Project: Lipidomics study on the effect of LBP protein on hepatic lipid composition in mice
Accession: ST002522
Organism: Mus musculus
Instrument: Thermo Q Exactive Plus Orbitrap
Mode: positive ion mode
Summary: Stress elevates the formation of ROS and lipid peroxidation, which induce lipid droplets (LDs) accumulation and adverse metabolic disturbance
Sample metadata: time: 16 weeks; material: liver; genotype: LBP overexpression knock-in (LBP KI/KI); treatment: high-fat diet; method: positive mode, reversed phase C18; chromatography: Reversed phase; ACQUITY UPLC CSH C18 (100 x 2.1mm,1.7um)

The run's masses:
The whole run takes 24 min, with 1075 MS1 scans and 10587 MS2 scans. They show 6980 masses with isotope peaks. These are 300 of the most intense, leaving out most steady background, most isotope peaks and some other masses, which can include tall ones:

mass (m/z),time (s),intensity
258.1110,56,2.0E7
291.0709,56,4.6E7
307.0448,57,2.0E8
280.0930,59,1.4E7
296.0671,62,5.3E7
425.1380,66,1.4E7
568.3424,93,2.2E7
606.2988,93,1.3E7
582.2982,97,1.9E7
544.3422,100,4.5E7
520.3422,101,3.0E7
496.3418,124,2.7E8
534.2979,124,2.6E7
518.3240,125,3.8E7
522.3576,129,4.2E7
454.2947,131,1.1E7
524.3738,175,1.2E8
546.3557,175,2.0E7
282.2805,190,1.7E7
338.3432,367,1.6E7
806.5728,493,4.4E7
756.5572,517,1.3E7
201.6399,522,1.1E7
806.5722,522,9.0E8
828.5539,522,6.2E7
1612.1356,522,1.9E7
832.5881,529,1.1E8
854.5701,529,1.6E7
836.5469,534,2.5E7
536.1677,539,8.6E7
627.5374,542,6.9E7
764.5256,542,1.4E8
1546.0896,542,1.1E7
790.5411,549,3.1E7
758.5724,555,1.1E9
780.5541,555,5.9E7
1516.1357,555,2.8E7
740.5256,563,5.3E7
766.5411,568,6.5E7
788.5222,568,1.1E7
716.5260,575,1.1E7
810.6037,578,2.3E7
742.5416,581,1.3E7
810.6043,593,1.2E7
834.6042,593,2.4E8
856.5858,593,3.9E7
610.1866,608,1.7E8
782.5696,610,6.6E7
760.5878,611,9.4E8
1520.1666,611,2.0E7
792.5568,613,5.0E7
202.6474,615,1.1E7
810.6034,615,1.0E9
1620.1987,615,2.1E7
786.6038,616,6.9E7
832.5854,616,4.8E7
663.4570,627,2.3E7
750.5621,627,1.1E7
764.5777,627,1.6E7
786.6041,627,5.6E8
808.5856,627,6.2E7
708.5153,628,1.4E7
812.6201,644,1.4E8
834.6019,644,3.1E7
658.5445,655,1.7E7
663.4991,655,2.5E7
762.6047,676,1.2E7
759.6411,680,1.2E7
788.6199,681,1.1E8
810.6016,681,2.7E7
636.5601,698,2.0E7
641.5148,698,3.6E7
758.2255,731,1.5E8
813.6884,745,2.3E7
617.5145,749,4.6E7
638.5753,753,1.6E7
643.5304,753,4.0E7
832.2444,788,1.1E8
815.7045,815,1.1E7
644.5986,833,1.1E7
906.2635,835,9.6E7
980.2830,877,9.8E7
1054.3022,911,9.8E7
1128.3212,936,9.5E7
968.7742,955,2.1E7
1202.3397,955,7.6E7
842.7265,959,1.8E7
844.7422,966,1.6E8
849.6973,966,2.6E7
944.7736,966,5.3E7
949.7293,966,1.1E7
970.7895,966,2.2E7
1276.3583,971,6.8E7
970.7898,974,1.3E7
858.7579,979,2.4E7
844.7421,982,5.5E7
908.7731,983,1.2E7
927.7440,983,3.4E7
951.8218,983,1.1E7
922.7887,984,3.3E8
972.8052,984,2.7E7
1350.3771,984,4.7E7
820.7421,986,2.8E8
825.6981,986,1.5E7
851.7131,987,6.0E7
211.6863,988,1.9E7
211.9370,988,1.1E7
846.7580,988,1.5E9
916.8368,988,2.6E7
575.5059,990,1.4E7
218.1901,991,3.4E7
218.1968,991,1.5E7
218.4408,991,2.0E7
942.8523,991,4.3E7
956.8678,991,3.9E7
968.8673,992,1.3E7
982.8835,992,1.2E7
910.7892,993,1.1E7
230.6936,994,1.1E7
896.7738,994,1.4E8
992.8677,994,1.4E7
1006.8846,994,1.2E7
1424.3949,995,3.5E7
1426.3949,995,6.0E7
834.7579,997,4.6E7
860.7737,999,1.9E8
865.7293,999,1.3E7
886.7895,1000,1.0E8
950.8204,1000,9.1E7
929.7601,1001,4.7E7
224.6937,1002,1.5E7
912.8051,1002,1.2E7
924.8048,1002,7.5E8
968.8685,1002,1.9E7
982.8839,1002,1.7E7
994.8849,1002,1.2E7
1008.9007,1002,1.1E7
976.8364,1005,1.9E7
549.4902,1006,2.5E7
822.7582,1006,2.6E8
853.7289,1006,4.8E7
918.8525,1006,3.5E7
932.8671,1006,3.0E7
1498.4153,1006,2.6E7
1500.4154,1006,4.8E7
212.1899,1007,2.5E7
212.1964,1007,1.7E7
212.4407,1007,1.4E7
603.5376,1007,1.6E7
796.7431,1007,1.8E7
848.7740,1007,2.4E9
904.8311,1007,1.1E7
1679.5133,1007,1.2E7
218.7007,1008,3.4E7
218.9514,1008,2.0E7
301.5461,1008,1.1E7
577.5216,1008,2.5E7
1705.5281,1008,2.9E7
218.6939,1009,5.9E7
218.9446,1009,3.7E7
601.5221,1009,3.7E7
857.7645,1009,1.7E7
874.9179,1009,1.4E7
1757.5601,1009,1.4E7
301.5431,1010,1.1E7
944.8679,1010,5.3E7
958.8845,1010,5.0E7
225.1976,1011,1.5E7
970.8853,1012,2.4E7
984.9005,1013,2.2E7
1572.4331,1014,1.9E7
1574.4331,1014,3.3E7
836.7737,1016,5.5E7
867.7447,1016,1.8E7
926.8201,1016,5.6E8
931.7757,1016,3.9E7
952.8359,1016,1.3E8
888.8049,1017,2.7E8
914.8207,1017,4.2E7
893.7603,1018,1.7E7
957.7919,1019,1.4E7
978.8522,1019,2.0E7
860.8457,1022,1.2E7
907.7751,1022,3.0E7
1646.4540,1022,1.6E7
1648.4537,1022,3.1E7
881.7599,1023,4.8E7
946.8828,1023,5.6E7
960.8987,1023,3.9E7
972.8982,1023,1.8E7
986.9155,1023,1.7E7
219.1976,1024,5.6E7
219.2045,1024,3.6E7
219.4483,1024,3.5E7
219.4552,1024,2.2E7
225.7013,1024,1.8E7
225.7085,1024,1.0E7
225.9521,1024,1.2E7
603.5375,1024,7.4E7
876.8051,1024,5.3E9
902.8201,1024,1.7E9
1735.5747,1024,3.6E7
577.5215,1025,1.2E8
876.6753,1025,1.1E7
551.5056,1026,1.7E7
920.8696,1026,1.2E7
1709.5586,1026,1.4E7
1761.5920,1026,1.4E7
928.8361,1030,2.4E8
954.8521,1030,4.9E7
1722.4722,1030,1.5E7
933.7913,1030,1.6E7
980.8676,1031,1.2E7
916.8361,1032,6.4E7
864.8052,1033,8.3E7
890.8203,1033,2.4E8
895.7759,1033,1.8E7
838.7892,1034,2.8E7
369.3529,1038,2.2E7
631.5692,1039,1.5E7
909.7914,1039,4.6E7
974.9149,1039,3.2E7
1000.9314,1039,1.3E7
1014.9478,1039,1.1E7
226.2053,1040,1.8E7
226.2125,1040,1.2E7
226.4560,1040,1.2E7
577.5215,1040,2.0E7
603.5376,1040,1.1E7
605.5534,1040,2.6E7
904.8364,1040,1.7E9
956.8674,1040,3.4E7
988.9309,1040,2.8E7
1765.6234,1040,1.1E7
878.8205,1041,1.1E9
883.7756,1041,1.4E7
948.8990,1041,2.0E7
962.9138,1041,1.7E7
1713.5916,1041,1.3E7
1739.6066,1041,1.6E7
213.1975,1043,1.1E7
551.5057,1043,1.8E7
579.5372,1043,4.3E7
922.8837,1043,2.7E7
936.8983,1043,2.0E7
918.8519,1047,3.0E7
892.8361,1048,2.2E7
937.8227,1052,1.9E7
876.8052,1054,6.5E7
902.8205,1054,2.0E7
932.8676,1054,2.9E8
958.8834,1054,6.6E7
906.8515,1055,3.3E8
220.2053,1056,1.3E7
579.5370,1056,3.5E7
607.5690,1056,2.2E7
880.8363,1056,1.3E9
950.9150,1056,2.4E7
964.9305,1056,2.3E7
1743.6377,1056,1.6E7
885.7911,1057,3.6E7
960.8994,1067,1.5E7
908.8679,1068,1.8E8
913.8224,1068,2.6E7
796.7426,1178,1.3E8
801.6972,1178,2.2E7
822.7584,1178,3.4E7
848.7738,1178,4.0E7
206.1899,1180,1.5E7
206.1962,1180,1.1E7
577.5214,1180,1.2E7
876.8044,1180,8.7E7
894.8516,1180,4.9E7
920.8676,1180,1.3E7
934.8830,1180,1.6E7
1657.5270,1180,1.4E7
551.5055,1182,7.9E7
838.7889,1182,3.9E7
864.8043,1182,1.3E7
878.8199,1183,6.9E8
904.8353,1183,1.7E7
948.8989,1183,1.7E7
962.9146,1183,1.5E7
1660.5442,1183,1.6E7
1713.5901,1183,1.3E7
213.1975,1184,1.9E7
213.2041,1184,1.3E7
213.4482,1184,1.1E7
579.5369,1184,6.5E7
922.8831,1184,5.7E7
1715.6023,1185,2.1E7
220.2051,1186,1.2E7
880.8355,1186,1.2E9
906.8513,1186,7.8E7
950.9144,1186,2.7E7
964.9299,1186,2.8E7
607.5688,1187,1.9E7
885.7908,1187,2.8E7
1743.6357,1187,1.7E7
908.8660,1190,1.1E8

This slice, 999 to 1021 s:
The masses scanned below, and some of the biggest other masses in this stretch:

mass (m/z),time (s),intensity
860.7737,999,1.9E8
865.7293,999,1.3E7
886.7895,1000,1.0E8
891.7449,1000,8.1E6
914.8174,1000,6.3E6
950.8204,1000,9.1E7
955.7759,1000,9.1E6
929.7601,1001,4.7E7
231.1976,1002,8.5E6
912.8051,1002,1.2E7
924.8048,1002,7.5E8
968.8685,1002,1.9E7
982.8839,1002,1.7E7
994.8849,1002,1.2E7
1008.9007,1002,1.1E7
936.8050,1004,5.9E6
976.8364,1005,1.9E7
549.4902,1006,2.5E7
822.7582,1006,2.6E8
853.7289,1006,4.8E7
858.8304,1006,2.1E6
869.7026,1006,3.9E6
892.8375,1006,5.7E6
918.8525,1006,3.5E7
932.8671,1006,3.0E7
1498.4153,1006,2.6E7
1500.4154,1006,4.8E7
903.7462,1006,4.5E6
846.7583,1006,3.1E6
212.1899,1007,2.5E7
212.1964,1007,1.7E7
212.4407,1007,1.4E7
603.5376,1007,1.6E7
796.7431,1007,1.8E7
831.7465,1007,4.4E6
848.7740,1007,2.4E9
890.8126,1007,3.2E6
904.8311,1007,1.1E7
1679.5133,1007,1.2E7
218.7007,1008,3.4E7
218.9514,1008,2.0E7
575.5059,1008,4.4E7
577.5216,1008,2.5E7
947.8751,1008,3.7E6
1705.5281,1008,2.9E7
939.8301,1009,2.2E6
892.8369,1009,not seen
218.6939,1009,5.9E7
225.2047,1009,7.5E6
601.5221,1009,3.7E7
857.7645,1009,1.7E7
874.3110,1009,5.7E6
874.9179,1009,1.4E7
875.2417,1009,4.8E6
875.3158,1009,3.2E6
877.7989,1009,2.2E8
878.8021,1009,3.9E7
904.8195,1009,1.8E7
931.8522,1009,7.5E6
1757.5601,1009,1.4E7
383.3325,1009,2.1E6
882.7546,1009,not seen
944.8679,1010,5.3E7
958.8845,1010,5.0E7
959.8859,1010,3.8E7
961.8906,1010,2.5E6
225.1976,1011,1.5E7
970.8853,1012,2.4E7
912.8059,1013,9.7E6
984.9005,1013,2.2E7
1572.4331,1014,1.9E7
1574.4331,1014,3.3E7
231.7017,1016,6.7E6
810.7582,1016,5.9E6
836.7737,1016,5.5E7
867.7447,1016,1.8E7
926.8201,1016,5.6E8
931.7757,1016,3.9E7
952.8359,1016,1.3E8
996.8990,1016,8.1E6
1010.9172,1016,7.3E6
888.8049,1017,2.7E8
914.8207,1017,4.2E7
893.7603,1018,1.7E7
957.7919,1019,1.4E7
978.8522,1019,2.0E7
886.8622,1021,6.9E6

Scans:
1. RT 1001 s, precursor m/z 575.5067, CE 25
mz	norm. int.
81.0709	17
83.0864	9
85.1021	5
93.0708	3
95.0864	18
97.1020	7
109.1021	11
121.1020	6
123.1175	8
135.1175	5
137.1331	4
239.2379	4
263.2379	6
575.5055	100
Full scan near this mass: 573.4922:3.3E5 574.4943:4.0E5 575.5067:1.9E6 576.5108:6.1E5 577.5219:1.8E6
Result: Level 4: C37H67O4+.
Peak assignments:
  m/z 575.5055 C37H67O4+ (precursor)
  m/z 239.2379 C16H31O+
  m/z 137.1331 C10H17+
  m/z 135.1175 C10H15+
  m/z 123.1175 C9H15+
  m/z 121.1020 C9H13+
  m/z 109.1021 C8H13+
  m/z 97.1020 C7H13+
  m/z 95.0864 C7H11+
  m/z 93.0708 C7H9+
  m/z 85.1021 C6H13+
  m/z 83.0864 C6H11+
  m/z 81.0709 C6H9+

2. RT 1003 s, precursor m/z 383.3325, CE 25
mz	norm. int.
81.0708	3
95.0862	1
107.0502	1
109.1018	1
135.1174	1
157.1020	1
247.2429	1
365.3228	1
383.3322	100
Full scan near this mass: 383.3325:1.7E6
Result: Composition C27H43O+; not identified further. (p = 1.00). Likely class: Steroids and steroid derivatives.
Peak assignments:
  m/z 383.3322 C27H43O+ (precursor)
  m/z 365.3228 C27H41+ loss of H2O
  m/z 157.1020 C12H13+
  m/z 135.1174 C10H15+
  m/z 109.1018 C8H13+
  m/z 107.0502 C7H7O+
  m/z 95.0862 C7H11+
  m/z 81.0708 C6H9+

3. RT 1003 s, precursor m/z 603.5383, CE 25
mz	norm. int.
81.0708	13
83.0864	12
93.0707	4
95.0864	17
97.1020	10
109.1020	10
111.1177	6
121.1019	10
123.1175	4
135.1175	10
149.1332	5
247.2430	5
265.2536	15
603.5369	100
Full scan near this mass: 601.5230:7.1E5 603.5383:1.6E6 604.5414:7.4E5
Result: Ion C39H71O4+, likely [M+H-H2O]+ of C39H72O5; structure open. (p = 0.94). Likely class: Glycerolipids.
Peak assignments:
  m/z 603.5369 C39H71O4+ (precursor)
  m/z 247.2430 C18H31+
  m/z 149.1332 C11H17+
  m/z 135.1175 C10H15+
  m/z 123.1175 C9H15+
  m/z 121.1019 C9H13+
  m/z 111.1177 C8H15+
  m/z 109.1020 C8H13+
  m/z 97.1020 C7H13+
  m/z 95.0864 C7H11+
  m/z 93.0707 C7H9+
  m/z 83.0864 C6H11+
  m/z 81.0708 C6H9+

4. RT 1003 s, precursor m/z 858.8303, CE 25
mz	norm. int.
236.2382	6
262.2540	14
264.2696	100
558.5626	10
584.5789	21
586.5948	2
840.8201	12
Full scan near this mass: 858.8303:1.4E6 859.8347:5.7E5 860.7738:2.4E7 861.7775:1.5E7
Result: Tentative composition C56H108NO4+.

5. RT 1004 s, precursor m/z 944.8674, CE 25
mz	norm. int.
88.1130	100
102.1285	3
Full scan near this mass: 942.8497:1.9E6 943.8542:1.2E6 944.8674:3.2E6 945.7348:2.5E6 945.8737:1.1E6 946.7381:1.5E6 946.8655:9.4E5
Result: Tentative composition C60H114NO6+. (p = 0.82)

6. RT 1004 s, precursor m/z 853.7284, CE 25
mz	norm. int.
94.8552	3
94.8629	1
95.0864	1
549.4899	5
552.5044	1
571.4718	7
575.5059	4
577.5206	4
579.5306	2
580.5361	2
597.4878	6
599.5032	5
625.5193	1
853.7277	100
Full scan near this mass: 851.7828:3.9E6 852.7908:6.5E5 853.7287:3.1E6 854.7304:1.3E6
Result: Composition C53H98NaO6+; not identified further. (p = 0.96). Likely class: Glycerolipids.
Peak assignments:
  m/z 853.7277 C53H98NaO6+ (precursor)
  m/z 625.5193 C39H70NaO4+
  m/z 597.4878 C37H66NaO4+
  m/z 577.5206 C35H70NaO4+
  m/z 549.4899 C33H66NaO4+
  m/z 95.0864 C7H11+

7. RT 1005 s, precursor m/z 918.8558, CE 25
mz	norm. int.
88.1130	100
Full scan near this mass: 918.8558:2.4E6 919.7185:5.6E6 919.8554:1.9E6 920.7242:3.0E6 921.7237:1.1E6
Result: Tentative composition C58H112NO6+. (p = 0.75)

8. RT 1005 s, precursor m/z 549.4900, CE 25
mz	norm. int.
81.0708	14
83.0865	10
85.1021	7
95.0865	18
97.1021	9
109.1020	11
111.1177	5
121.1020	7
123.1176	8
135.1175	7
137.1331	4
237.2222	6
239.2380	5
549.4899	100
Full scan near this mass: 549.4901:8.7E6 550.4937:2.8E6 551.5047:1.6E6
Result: Appears at about the same time as scan 6, whose fragments include this mass, so it may be a piece broken off in the ion source. From this scan alone: Composition C35H65O4+; not identified further. (p = 1.00). Likely class: Glycerolipids.
Peak assignments:
  m/z 549.4899 C35H65O4+ (precursor)
  m/z 239.2380 C16H31O+
  m/z 237.2222 C16H29O+
  m/z 137.1331 C10H17+
  m/z 135.1175 C10H15+
  m/z 123.1176 C9H15+
  m/z 121.1020 C9H13+
  m/z 111.1177 C8H15+
  m/z 109.1020 C8H13+
  m/z 97.1021 C7H13+
  m/z 95.0865 C7H11+
  m/z 85.1021 C6H13+
  m/z 83.0865 C6H11+
  m/z 81.0708 C6H9+

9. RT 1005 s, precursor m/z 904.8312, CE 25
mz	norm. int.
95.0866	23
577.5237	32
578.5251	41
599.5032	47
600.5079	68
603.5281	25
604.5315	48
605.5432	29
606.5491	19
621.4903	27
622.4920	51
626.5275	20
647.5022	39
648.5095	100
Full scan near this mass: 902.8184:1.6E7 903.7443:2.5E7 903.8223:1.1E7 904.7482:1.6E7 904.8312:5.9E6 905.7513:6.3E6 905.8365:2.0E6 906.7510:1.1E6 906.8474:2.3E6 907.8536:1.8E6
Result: By mass alone: 95.0866 C7H11+. The spectrum may be mixed.

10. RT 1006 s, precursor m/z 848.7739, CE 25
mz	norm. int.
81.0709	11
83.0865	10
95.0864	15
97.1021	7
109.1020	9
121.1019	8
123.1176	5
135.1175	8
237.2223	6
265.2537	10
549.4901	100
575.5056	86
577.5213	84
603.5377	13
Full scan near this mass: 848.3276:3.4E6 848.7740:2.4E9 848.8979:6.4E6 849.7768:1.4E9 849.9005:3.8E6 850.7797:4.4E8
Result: Appears at about the same time as scan 6, and the two masses fit one molecule, C53H98O6, as [M+Na]+ there and [M+NH4]+ here. Level 3: TG 50:2 | C53H98O6 | [M+NH4]+. Only the total of carbons and double bonds is known.
Peak assignments:
  m/z 603.5377 C39H71O4+
  m/z 549.4901 C35H65O4+
  m/z 265.2537 C18H33O+
  m/z 237.2223 C16H29O+
  m/z 135.1175 C10H15+
  m/z 123.1176 C9H15+
  m/z 121.1019 C9H13+
  m/z 109.1020 C8H13+
  m/z 97.1021 C7H13+
  m/z 95.0864 C7H11+
  m/z 83.0865 C6H11+
  m/z 81.0709 C6H9+

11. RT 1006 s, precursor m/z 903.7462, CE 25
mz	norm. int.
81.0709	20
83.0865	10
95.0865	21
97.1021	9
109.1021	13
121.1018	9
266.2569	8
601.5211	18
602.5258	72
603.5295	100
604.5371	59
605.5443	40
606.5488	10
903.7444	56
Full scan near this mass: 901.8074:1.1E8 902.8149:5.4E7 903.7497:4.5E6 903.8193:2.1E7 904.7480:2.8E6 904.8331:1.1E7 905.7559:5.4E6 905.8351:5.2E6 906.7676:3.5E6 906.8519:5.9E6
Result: Tentative composition C57H100NaO6+. The spectrum may be mixed.

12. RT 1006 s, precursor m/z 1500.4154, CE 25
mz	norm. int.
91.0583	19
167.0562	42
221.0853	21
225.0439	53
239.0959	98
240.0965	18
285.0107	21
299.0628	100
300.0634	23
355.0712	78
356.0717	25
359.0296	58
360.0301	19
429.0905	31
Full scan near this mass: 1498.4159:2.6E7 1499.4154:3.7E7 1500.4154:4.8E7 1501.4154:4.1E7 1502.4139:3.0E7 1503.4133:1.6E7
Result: Reads as siloxane background ion. (p = 0.95)

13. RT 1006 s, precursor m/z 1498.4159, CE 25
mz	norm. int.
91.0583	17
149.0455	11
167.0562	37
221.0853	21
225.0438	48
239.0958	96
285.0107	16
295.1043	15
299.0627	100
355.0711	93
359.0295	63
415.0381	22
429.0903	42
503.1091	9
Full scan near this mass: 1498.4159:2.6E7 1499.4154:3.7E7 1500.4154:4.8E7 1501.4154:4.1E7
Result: Reads as siloxane background ion. (p = 0.95)

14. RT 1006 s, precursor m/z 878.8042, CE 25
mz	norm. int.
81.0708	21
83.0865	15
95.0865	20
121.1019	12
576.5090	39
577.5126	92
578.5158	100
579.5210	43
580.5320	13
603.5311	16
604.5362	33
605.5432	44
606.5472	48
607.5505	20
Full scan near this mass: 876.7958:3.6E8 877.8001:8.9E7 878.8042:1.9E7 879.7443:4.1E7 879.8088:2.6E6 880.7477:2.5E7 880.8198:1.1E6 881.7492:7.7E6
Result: By mass alone: 121.1019 C9H13+, 95.0865 C7H11+, 83.0865 C6H11+, 81.0708 C6H9+.

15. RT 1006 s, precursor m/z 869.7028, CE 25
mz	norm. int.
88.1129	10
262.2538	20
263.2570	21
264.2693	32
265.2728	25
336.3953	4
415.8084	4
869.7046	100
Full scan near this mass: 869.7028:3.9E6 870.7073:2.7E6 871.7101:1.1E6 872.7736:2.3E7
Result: Elutes with scan 10, and the two masses fit one molecule, C53H98O6, as [M+NH4]+ there and [M+K]+ here. So this ion is probably C53H98KO6+.

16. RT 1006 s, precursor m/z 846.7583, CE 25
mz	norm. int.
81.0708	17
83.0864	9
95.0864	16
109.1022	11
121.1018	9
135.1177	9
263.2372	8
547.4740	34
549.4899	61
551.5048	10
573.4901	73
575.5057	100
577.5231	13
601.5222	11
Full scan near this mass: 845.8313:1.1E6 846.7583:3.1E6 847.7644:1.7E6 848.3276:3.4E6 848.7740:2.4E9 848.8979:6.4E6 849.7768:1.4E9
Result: Level 3: TG 50:3 | C53H96O6 | [M+NH4]+.
Peak assignments:
  m/z 601.5222 C39H69O4+
  m/z 577.5231 C37H69O4+
  m/z 575.5057 C37H67O4+
  m/z 573.4901 C37H65O4+
  m/z 549.4899 C35H65O4+
  m/z 135.1177 C10H15+
  m/z 121.1018 C9H13+
  m/z 109.1022 C8H13+
  m/z 95.0864 C7H11+
  m/z 83.0864 C6H11+
  m/z 81.0708 C6H9+

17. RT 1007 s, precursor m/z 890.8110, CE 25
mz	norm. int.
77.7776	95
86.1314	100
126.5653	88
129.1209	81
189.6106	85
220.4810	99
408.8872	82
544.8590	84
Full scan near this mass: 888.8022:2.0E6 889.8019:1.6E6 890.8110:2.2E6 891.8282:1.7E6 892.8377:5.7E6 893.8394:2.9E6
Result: Composition C56H106NO6+; not identified further. What was isolated is the M+2 isotope of that ion.

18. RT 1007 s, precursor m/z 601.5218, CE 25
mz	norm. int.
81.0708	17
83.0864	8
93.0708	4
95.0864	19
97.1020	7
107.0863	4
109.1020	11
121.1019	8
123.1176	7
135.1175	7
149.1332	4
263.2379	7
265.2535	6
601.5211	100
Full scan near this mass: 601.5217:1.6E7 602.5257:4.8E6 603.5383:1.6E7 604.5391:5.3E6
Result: Ion C39H69O4+, likely [M+H-H2O]+ of C39H70O5; structure open. (p = 0.95). Likely class: Glycerolipids.
Peak assignments:
  m/z 601.5211 C39H69O4+ (precursor)
  m/z 149.1332 C11H17+
  m/z 135.1175 C10H15+
  m/z 123.1176 C9H15+
  m/z 121.1019 C9H13+
  m/z 109.1020 C8H13+
  m/z 107.0863 C8H11+
  m/z 97.1020 C7H13+
  m/z 95.0864 C7H11+
  m/z 93.0708 C7H9+
  m/z 83.0864 C6H11+
  m/z 81.0708 C6H9+

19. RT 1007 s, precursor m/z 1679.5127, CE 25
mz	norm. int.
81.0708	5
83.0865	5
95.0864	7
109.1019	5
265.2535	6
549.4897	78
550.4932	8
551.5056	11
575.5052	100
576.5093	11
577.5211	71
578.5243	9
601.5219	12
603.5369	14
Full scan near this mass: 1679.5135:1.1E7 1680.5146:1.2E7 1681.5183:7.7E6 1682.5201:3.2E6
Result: Appears at about the same time as scan 10, and the two masses fit one molecule, C53H98O6, as [M+NH4]+ there and [2M+NH4]+ here. The ion is then C106H200NO12+.

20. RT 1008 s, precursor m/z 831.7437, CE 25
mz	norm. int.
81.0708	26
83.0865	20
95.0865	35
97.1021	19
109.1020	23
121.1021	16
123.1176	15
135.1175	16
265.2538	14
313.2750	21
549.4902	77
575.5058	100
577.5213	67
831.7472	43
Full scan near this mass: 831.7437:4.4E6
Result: Elutes with scan 10, and the two masses fit one molecule, C53H98O6, as [M+NH4]+ there and [M+H]+ here. The ion is then C53H99O6+.
Peak assignments:
  m/z 831.7472 C53H99O6+ (precursor)
  m/z 575.5058 C37H67O4+
  m/z 549.4902 C35H65O4+
  m/z 313.2750 C19H37O3+
  m/z 265.2538 C18H33O+
  m/z 135.1175 C10H15+
  m/z 123.1176 C9H15+
  m/z 121.1021 C9H13+
  m/z 109.1020 C8H13+
  m/z 97.1021 C7H13+
  m/z 95.0865 C7H11+
  m/z 83.0865 C6H11+
  m/z 81.0708 C6H9+

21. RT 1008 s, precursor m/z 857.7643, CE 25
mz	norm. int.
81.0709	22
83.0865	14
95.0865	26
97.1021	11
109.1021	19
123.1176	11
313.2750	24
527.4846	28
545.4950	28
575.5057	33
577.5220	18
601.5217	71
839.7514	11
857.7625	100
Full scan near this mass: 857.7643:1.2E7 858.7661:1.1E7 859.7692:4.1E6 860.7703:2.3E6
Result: Ion C55H101O6+, likely [M+H]+ of C55H100O6; structure open. (p = 0.78).
Peak assignments:
  m/z 857.7625 C55H101O6+ (precursor)
  m/z 601.5217 C39H69O4+
  m/z 577.5220 C37H69O4+
  m/z 575.5057 C37H67O4+
  m/z 545.4950 C36H65O3+
  m/z 527.4846 C36H63O2+
  m/z 313.2750 C19H37O3+
  m/z 123.1176 C9H15+
  m/z 109.1021 C8H13+
  m/z 97.1021 C7H13+
  m/z 95.0865 C7H11+
  m/z 83.0865 C6H11+
  m/z 81.0709 C6H9+

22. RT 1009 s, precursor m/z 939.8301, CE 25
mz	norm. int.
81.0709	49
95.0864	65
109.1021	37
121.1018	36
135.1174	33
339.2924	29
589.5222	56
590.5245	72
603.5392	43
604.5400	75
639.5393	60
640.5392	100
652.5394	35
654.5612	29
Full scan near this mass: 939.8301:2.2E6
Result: By mass alone: 135.1174 C10H15+, 121.1018 C9H13+, 109.1021 C8H13+, 95.0864 C7H11+, 81.0709 C6H9+.

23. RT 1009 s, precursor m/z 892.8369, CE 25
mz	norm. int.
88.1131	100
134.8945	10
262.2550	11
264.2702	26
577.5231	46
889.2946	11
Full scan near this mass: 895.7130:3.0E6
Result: Tentative composition C56H110NO6+. (p = 0.85). Likely class: Glycerolipids.
Peak assignments:
  m/z 577.5231 C37H69O4+
  m/z 264.2702 C18H34N+
  m/z 262.2550 C18H32N+

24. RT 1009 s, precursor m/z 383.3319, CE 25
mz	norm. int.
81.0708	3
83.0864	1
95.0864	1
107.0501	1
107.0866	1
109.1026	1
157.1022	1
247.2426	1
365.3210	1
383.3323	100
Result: Composition C27H43O+; not identified further. (p = 1.00). Likely class: Steroids and steroid derivatives.
Peak assignments:
  m/z 383.3323 C27H43O+ (precursor)
  m/z 157.1022 C12H13+
  m/z 109.1026 C8H13+
  m/z 107.0866 C8H11+
  m/z 107.0501 C7H7O+
  m/z 95.0864 C7H11+
  m/z 83.0864 C6H11+
  m/z 81.0708 C6H9+

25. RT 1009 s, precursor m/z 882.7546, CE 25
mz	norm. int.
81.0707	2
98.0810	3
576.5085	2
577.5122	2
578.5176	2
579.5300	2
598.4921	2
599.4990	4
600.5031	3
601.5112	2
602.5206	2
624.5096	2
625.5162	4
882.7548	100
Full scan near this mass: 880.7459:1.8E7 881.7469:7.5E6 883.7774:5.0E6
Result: Tentative composition C54H101NNaO6+. This ion alone may not settle the call.

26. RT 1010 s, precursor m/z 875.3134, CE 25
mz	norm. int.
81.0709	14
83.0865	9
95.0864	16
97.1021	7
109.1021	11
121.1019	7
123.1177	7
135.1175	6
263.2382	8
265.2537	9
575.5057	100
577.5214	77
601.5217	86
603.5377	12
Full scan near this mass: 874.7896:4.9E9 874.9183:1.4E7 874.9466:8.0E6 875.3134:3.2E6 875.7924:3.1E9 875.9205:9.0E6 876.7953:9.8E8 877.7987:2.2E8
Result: By mass alone: 135.1175 C10H15+, 123.1177 C9H15+, 121.1019 C9H13+, 109.1021 C8H13+, 97.1021 C7H13+, 95.0864 C7H11+, 83.0865 C6H11+, 81.0709 C6H9+. The spectrum may be mixed.

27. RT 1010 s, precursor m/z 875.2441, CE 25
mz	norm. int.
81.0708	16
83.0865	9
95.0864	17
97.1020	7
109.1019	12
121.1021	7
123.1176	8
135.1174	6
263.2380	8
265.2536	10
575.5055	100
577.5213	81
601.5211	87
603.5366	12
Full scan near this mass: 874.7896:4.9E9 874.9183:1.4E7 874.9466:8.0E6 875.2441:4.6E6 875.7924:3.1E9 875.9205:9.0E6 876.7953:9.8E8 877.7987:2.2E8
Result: By mass alone: 135.1174 C10H15+, 123.1176 C9H15+, 121.1021 C9H13+, 109.1019 C8H13+, 97.1020 C7H13+, 95.0864 C7H11+, 83.0865 C6H11+, 81.0708 C6H9+. The spectrum may be mixed.

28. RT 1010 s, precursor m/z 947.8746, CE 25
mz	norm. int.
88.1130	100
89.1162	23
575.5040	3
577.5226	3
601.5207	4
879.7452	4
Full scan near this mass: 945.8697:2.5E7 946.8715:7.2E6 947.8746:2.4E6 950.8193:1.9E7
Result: Tentative composition C59H115N2O6+. This ion alone may not settle the call. (p = 0.82).
Peak assignments:
  m/z 88.1130 C5H14N+

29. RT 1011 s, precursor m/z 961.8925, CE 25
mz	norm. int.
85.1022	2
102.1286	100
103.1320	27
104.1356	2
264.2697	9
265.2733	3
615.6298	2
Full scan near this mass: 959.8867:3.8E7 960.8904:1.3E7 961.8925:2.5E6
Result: Tentative composition C60H117N2O6+. This ion alone may not settle the call. (p = 0.81).
Peak assignments:
  m/z 264.2697 C18H34N+
  m/z 102.1286 C6H16N+

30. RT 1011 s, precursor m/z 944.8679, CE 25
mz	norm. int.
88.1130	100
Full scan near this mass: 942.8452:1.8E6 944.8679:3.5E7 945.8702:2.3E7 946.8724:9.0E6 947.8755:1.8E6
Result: Composition C60H114NO6+; not identified further. A better scan would help confirm this. (p = 0.91)

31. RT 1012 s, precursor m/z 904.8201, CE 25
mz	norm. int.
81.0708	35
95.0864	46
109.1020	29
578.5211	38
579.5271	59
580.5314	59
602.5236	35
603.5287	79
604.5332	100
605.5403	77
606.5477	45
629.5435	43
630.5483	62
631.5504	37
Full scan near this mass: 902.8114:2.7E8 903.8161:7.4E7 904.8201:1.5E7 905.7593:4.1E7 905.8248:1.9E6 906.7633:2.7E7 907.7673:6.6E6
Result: By mass alone: 109.1020 C8H13+, 95.0864 C7H11+, 81.0708 C6H9+.

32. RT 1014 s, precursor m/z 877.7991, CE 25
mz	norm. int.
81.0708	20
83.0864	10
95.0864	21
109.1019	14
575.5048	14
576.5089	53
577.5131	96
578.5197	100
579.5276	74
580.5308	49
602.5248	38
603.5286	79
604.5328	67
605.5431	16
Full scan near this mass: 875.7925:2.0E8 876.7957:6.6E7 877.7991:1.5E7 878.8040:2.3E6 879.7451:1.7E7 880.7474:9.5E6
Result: Tentative composition C54H105N2O6+. This ion alone may not settle the call. (p = 0.88).
Peak assignments:
  m/z 605.5431 C38H71NO4+•
  m/z 604.5328 C38H70NO4+
  m/z 603.5286 C38H69NO4+•
  m/z 578.5197 C36H68NO4+
  m/z 577.5131 C36H67NO4+•
  m/z 575.5048 C32H67N2O6+
  m/z 109.1019 C8H13+
  m/z 95.0864 C7H11+
  m/z 83.0864 C6H11+
  m/z 81.0708 C6H9+

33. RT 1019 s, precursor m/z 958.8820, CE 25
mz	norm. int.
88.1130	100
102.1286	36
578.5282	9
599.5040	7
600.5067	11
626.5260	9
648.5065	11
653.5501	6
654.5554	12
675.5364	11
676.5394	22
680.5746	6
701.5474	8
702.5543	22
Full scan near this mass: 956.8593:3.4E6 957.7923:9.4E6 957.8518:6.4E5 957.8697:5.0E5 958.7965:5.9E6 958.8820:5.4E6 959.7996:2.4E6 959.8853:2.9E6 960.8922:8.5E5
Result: Tentative composition C61H116NO6+. A better scan would help confirm this. (p = 0.90) The spectrum may be mixed.

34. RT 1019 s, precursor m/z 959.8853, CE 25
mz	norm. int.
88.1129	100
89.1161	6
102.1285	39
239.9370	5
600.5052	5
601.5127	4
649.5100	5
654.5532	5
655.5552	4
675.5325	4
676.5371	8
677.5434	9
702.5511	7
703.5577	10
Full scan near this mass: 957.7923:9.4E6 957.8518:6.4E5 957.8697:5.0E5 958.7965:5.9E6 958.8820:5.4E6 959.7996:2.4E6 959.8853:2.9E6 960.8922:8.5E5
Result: Tentative composition C61H116NO6+. What was isolated is the M+1 isotope of that ion. (p = 0.90)

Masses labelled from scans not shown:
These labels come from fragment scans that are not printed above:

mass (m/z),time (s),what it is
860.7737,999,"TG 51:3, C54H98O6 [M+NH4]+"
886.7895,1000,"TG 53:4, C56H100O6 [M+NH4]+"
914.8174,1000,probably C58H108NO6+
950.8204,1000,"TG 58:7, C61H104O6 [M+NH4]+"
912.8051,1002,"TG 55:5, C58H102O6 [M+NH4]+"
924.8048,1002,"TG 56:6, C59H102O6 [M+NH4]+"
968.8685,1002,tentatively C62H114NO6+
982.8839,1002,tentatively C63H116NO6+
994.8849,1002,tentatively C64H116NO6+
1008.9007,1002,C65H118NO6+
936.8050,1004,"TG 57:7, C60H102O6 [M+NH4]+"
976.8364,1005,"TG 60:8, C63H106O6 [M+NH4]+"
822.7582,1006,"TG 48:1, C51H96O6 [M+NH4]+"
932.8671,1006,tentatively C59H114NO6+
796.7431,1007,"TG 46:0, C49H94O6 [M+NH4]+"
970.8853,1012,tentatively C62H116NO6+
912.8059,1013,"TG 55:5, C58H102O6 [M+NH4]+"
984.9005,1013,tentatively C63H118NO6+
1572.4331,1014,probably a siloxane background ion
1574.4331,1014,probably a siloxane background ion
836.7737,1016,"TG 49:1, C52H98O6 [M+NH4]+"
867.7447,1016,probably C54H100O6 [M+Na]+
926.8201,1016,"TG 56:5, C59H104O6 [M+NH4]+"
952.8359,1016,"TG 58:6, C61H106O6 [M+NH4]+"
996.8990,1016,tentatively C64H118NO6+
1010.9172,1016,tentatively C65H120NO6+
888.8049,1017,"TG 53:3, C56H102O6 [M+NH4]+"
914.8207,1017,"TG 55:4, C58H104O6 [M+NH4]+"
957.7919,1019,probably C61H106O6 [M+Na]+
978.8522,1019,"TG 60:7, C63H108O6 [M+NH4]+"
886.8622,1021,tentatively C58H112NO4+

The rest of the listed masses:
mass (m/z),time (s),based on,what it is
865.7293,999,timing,probably [M+Na]+ of the molecule that gives 860.7737 (TG 51:3)
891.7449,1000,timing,probably [M+Na]+ of the molecule that gives 886.7895 (TG 53:4)
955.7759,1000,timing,probably [M+Na]+ of the molecule that gives 950.8204 (TG 58:7)
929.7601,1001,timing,probably [M+Na]+ of the molecule that gives 924.8048 (TG 56:6)
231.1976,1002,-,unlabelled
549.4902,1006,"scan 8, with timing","C35H65O4+, probably an in-source fragment of the molecule that gives 848.7740 (TG 50:2)"
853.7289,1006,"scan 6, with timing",probably [M+Na]+ of the molecule that gives 848.7740 (TG 50:2)
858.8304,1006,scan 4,tentatively C56H108NO4+
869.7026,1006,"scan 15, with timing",probably [M+K]+ of the molecule that gives 848.7740 (TG 50:2)
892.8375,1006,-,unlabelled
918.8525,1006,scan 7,tentatively C58H112NO6+
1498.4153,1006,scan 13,probably a siloxane background ion
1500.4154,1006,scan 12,probably a siloxane background ion
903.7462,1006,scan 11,tentatively C57H100NaO6+ (the spectrum may be mixed)
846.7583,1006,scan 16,"TG 50:3, C53H96O6 [M+NH4]+"
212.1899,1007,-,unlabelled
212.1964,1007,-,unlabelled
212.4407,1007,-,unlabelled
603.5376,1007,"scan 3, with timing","C39H71O4+, probably an in-source fragment of the molecule that gives 848.7740 (TG 50:2)"
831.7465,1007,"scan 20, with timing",probably [M+H]+ of the molecule that gives 848.7740 (TG 50:2)
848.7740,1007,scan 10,"TG 50:2, C53H98O6 [M+NH4]+"
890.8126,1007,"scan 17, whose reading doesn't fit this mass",unlabelled
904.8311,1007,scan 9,unlabelled
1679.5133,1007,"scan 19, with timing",probably [2M+NH4]+ of the molecule that gives 848.7740 (TG 50:2)
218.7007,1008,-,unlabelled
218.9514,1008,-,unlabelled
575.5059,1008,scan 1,C37H67O4+
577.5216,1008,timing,probably an in-source fragment of the molecule that gives 857.7645 (C55H100O6)
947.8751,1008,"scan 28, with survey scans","probably an isotope peak of 944.8679, and not the ion that its scan alone suggests"
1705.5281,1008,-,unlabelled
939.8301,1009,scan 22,unlabelled
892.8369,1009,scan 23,"tentatively C56H110NO6+ (not in the survey scan, so doubtful)"
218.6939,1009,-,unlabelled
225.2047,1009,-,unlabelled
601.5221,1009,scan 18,probably C39H70O5 [M+H-H2O]+
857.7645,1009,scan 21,probably C55H100O6 [M+H]+
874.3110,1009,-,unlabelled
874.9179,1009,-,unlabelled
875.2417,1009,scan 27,unlabelled
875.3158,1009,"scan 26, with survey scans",probably an isotope peak of 874.3110
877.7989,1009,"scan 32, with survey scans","probably an isotope peak of 874.7894, and not the ion that its scan alone suggests"
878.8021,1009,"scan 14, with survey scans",probably an isotope peak of 874.7894
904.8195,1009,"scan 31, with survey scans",probably an isotope peak of 900.8046
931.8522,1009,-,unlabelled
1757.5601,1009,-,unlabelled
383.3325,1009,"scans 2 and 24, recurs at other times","C27H43O+ (perhaps background, or a peak's tail)"
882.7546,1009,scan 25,"tentatively C54H101NNaO6+ (not in the survey scan, so doubtful)"
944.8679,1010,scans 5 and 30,tentatively C60H114NO6+
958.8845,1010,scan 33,tentatively C61H116NO6+ (the spectrum may be mixed)
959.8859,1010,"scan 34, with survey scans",probably an isotope peak of 958.8845
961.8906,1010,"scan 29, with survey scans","probably an isotope peak of 958.8845, and not the ion that its scan alone suggests"
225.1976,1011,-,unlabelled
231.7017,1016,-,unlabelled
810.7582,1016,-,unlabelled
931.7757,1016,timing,probably [M+Na]+ of the molecule that gives 926.8201 (TG 56:5)
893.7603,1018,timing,probably [M+Na]+ of the molecule that gives 888.8049 (TG 53:3)

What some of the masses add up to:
- At 999 s, 2 masses probably come from one molecule, TG 51:3 (C54H98O6): 860.7737 [M+NH4]+ and 865.7293 [M+Na]+.
- At 1000 s, 2 masses probably come from one molecule, TG 53:4 (C56H100O6): 886.7895 [M+NH4]+ and 891.7449 [M+Na]+.
- At 1000 s, 2 masses probably come from one molecule, TG 58:7 (C61H104O6): 950.8204 [M+NH4]+ and 955.7759 [M+Na]+.
- At 1002 s, 2 masses probably come from one molecule, TG 56:6 (C59H102O6): 924.8048 [M+NH4]+ and 929.7601 [M+Na]+.
- At 1007 s, 7 masses probably come from one molecule, TG 50:2 (C53H98O6): 848.7740 [M+NH4]+, 831.7465 [M+H]+, 853.7289 [M+Na]+, 869.7026 [M+K]+, 1679.5133 [2M+NH4]+, 549.4902 fragment and 603.5376 fragment.
- At 1009 s, 2 masses probably come from one molecule, C55H100O6: 857.7645 [M+H]+ and 577.5216 fragment.
- At 1016 s, 2 masses probably come from one molecule, TG 56:5 (C59H104O6): 926.8201 [M+NH4]+ and 931.7757 [M+Na]+.
- At 1017 s, 2 masses probably come from one molecule, TG 53:3 (C56H102O6): 888.8049 [M+NH4]+ and 893.7603 [M+Na]+.